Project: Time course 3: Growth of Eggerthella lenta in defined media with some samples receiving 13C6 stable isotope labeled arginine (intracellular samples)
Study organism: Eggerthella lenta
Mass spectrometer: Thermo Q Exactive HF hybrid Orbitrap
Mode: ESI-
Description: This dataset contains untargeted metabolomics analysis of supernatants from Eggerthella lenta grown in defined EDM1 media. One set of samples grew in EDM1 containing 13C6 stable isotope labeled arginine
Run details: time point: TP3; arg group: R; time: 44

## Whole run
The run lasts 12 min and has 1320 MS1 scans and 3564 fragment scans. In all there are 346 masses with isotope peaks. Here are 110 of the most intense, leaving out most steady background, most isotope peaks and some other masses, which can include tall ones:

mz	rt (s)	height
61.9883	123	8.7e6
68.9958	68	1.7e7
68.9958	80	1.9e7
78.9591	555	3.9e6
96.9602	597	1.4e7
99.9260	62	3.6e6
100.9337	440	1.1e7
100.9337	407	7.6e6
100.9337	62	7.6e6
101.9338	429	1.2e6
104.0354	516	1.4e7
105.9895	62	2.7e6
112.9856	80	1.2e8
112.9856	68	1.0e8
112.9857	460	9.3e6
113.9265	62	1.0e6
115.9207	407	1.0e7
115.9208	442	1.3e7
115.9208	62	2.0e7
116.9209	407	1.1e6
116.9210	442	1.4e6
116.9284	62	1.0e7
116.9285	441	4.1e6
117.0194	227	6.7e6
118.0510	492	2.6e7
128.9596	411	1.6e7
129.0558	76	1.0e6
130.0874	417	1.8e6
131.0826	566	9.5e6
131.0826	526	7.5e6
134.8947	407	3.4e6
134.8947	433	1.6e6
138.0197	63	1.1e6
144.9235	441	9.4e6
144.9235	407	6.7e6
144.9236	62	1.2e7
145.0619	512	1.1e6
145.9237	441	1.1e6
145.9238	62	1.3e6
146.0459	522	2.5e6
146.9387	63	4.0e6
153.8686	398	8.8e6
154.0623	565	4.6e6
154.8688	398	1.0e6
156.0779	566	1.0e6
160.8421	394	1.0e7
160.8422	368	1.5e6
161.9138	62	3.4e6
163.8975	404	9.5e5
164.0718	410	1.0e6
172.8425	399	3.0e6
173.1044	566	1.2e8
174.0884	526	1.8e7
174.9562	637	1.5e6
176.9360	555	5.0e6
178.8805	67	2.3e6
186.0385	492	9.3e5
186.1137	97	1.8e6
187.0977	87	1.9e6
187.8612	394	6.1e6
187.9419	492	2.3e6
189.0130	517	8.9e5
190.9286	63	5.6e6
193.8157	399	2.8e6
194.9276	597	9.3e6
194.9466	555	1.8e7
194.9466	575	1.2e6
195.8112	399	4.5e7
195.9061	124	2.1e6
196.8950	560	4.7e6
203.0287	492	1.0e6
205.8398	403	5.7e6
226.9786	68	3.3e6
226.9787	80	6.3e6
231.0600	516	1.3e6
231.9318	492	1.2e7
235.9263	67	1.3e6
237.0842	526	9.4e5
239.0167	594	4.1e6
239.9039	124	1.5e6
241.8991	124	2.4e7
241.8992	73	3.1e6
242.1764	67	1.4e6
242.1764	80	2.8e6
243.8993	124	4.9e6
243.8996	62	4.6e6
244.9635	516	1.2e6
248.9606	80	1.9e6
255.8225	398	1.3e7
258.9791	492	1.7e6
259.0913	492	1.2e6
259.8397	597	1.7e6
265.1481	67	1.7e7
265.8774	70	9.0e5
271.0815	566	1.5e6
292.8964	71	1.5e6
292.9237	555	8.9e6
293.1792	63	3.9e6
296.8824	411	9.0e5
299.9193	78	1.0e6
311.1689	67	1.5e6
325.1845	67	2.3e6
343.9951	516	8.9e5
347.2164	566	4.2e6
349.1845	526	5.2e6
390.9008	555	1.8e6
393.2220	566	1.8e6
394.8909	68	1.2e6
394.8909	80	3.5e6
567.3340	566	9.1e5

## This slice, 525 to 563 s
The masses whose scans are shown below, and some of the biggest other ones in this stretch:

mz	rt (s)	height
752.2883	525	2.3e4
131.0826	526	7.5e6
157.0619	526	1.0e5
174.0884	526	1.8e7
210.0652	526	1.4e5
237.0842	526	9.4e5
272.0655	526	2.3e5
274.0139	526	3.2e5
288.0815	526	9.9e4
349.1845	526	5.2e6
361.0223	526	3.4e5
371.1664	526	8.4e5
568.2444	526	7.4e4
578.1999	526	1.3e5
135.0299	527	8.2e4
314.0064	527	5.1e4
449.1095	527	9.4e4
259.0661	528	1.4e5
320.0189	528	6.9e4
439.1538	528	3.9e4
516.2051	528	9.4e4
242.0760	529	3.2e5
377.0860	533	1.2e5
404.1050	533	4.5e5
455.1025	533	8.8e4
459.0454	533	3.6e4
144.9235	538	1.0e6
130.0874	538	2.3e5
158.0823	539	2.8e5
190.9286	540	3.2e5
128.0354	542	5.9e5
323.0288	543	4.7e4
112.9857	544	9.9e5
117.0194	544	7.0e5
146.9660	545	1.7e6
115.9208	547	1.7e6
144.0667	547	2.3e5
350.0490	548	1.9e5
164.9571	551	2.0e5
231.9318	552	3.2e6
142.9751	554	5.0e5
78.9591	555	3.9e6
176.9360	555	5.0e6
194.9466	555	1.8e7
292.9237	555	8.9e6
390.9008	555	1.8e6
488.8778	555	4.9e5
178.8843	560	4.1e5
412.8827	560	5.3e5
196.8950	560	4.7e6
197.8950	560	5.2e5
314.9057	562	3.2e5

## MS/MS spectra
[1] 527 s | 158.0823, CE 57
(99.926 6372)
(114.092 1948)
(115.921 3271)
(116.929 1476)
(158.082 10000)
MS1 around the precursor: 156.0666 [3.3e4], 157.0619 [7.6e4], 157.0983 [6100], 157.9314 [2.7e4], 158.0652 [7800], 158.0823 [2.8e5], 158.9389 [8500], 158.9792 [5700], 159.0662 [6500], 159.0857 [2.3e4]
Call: Reads as inorganic or metal-containing ion. Confidence 0.80.

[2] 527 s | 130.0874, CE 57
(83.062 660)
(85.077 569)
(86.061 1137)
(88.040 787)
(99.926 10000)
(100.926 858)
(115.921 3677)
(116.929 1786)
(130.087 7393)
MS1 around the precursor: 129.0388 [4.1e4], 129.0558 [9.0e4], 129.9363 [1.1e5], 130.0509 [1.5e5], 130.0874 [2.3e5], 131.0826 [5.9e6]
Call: Tentative composition C6H12NO2-. This scan alone may not settle the call. Much of the strong signal is not assigned to this ion. The spectrum may be mixed.

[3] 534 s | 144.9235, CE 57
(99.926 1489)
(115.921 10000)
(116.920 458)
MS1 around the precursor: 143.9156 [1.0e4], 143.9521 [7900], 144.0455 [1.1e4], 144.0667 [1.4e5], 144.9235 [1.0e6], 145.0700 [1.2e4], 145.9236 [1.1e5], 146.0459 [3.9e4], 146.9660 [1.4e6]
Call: Reads as inorganic or metal-containing ion. Confidence 0.80.

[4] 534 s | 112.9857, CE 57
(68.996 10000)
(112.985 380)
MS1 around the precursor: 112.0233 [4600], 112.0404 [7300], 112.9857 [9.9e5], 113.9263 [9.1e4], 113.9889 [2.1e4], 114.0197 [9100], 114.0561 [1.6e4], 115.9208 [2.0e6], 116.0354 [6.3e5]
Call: [M-H]- of C2HF3O2, probably Trifluoroacetic acid, O=C(O)C(F)(F)F. Confidence 0.76.
Fragment ions:
  112.985 C2F3O2- precursor
  68.996 CF3- (loss of CO2)
Possible structures for C2HF3O2 [M-H]- (probability):
  Trifluoroacetic acid, O=C(O)C(F)(F)F: 76%
  2,2-difluoro-2-hydroxyacetyl fluoride, O=C(F)C(O)(F)F: 3%
  other: 21%

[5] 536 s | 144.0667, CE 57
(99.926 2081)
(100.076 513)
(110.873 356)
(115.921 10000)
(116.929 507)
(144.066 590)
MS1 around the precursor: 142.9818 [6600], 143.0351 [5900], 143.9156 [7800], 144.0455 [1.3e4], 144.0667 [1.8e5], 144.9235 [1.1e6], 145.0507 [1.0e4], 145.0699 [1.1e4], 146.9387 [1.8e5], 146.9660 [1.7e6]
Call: Tentative composition C6H10NO3-. This scan alone may not settle the call. Much of the strong signal is not assigned to this ion.

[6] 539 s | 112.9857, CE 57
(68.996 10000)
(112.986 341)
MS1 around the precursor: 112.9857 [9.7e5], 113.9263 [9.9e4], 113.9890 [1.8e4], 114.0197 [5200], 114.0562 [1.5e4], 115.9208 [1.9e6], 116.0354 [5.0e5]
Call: [M-H]- of C2HF3O2, probably Trifluoroacetic acid, O=C(O)C(F)(F)F. This scan alone may not settle the call. Confidence 0.72.
Fragment ions:
  112.986 C2F3O2- precursor
  68.996 CF3- (loss of CO2)
Possible structures for C2HF3O2 [M-H]- (probability):
  Trifluoroacetic acid, O=C(O)C(F)(F)F: 72%
  other: 28%

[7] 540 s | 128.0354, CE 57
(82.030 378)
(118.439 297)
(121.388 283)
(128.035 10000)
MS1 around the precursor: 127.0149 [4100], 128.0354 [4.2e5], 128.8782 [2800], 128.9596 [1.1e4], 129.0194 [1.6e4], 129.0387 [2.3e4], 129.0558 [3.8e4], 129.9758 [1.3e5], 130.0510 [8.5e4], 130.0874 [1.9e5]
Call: Composition C5H6NO3-; not identified further. This scan alone may not settle the call.

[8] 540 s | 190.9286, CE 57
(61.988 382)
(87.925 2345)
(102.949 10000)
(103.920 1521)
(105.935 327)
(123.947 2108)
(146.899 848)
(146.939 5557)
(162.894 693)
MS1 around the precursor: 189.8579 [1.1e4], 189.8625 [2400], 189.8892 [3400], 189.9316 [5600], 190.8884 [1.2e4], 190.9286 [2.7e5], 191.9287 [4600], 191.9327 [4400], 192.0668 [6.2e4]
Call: Reads as inorganic or metal-containing ion. Confidence 0.80.

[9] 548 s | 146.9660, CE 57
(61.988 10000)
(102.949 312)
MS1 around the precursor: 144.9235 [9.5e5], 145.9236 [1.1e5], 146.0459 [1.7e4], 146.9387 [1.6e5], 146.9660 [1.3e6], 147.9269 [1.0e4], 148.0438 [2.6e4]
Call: Reads as inorganic or metal-containing ion. This scan alone may not settle the call. Confidence 0.78.

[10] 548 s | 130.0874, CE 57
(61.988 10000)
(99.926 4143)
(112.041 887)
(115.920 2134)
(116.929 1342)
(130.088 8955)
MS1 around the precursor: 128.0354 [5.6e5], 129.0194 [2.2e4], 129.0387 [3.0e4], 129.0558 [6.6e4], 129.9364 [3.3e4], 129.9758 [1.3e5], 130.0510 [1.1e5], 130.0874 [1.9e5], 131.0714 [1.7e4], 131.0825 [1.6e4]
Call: Tentative composition C6H12NO2-. Much of the strong signal is not assigned to this ion. The spectrum may be mixed.

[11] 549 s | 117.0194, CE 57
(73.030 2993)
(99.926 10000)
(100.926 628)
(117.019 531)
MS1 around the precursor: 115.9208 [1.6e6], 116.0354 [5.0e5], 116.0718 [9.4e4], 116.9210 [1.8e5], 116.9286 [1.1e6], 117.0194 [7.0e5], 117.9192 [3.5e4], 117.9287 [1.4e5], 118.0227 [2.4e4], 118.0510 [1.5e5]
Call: [M-H]- of C4H6O4, probably Succinic acid, O=C(O)CCC(=O)O. The spectrum may be mixed.

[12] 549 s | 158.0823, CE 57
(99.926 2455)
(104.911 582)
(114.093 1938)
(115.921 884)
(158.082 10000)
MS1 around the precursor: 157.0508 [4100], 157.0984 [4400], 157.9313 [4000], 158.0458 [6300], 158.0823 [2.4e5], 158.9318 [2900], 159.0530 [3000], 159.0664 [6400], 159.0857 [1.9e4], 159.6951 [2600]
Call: Likely formula C7H13NO3 ([M-H]-, ion C7H12NO3-).

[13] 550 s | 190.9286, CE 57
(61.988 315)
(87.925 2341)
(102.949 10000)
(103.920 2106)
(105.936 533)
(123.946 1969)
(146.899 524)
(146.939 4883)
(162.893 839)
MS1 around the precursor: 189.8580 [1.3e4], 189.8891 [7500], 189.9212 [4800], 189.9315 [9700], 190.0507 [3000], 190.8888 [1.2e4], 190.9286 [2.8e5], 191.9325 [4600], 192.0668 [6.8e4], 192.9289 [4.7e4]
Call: Reads as inorganic or metal-containing ion. Confidence 0.80.

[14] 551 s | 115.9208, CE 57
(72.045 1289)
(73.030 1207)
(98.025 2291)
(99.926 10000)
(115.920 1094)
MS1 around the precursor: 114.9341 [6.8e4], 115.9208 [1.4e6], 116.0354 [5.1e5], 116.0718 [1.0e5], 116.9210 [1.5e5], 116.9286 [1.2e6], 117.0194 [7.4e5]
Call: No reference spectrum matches. Formula: undetermined.

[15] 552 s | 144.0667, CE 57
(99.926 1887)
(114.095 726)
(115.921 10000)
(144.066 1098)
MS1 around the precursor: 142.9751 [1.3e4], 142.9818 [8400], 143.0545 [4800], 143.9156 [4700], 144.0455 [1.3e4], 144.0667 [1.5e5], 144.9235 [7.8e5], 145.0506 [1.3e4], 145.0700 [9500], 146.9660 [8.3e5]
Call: Tentative composition C6H10NO3-. This scan alone may not settle the call. Much of the strong signal is not assigned to this ion.

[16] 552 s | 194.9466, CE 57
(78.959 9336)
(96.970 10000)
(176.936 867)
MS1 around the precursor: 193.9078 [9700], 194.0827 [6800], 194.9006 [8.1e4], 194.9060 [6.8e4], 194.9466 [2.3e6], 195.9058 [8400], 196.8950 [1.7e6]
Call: Reads as inorganic or metal-containing ion. Confidence 0.80.

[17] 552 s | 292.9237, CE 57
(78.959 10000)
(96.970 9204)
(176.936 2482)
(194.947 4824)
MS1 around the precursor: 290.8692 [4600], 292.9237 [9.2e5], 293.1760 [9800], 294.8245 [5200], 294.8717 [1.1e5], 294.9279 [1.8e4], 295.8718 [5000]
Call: Reads as inorganic or metal-containing ion. Confidence 0.80.

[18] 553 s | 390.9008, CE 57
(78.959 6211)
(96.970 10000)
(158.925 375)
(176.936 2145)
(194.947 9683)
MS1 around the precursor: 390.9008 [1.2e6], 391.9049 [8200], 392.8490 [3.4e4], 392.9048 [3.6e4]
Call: Reads as inorganic or metal-containing ion. Confidence 0.80.

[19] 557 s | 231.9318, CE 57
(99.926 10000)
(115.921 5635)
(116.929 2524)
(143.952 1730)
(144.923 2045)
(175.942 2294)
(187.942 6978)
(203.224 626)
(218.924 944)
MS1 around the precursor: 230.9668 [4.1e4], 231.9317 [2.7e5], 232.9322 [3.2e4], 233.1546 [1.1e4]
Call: Reads as inorganic or metal-containing ion. Confidence 0.80.

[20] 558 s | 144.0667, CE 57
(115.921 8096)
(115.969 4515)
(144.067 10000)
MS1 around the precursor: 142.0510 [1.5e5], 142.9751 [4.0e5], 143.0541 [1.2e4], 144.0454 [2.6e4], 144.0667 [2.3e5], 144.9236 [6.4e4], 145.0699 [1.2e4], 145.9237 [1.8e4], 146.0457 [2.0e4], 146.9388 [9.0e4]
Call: Composition C6H10NO3-; not identified further. This scan alone may not settle the call.

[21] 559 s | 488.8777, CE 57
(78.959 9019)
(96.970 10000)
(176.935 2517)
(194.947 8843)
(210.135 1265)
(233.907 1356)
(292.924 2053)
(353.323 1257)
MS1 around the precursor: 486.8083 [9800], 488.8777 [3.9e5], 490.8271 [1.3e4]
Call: Reads as inorganic or metal-containing ion. Confidence 0.80.

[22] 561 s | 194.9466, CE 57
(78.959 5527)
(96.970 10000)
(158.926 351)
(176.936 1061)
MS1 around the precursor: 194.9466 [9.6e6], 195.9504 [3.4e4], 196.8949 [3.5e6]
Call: Reads as inorganic or metal-containing ion. Confidence 0.80.

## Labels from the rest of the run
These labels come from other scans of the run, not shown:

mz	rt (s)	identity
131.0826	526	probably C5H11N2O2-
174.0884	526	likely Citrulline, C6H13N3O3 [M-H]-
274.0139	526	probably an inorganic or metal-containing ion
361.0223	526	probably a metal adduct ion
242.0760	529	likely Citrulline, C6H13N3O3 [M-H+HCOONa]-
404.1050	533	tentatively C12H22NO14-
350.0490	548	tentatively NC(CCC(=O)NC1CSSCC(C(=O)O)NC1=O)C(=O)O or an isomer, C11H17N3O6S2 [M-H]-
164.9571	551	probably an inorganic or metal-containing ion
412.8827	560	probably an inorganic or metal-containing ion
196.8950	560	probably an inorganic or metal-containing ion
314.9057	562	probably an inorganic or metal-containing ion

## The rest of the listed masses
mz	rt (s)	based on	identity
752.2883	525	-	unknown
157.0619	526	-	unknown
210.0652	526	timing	probably [M+Cl]- of the molecule that gives 174.0884 (likely Citrulline)
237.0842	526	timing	probably [M+NO3]- of the molecule that gives 174.0884 (likely Citrulline)
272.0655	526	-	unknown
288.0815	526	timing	probably [M+CF3COO]- of the molecule that gives 174.0884 (likely Citrulline)
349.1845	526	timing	probably [2M-H]- of the molecule that gives 174.0884 (likely Citrulline)
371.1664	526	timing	probably [2M+Na-2H]- of the molecule that gives 174.0884 (likely Citrulline)
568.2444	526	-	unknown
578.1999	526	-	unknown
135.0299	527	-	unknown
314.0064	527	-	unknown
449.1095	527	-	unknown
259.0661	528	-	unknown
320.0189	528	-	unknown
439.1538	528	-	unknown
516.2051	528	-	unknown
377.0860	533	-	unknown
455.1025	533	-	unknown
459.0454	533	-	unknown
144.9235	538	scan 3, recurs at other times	probably an inorganic or metal-containing ion (perhaps background, or a peak's tail)
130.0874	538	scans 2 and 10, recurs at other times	tentatively C6H12NO2- (the spectrum may be mixed) (perhaps background, or a peak's tail)
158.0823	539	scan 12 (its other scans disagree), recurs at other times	probably C7H13NO3 [M-H]- (perhaps background, or a peak's tail)
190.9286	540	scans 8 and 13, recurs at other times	probably an inorganic or metal-containing ion (perhaps background, or a peak's tail)
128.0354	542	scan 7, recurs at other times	probably C5H6NO3- (perhaps background, or a peak's tail)
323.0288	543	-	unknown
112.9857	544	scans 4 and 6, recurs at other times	likely Trifluoroacetic acid, C2HF3O2 [M-H]-, usually a lab contaminant (perhaps background, or a peak's tail)
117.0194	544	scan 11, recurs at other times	likely Succinic acid, C4H6O4 [M-H]- (the spectrum may be mixed) (perhaps background, or a peak's tail)
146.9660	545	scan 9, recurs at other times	probably an inorganic or metal-containing ion (perhaps background, or a peak's tail)
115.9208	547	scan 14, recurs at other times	unknown (perhaps background, or a peak's tail)
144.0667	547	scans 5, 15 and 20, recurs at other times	tentatively C6H10NO3- (the spectrum may be mixed) (perhaps background, or a peak's tail)
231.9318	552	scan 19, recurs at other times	probably an inorganic or metal-containing ion (perhaps background, or a peak's tail)
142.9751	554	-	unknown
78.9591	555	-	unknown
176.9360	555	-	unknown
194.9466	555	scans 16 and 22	probably an inorganic or metal-containing ion
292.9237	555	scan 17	probably an inorganic or metal-containing ion
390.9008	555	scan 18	probably an inorganic or metal-containing ion
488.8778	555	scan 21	probably an inorganic or metal-containing ion
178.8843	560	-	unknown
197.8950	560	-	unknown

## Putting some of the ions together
- At 526 s, 6 masses probably come from one molecule, likely Citrulline (C6H13N3O3): 174.0884 [M-H]-, 210.0652 [M+Cl]-, 237.0842 [M+NO3]-, 288.0815 [M+CF3COO]-, 349.1845 [2M-H]- and 371.1664 [2M+Na-2H]-.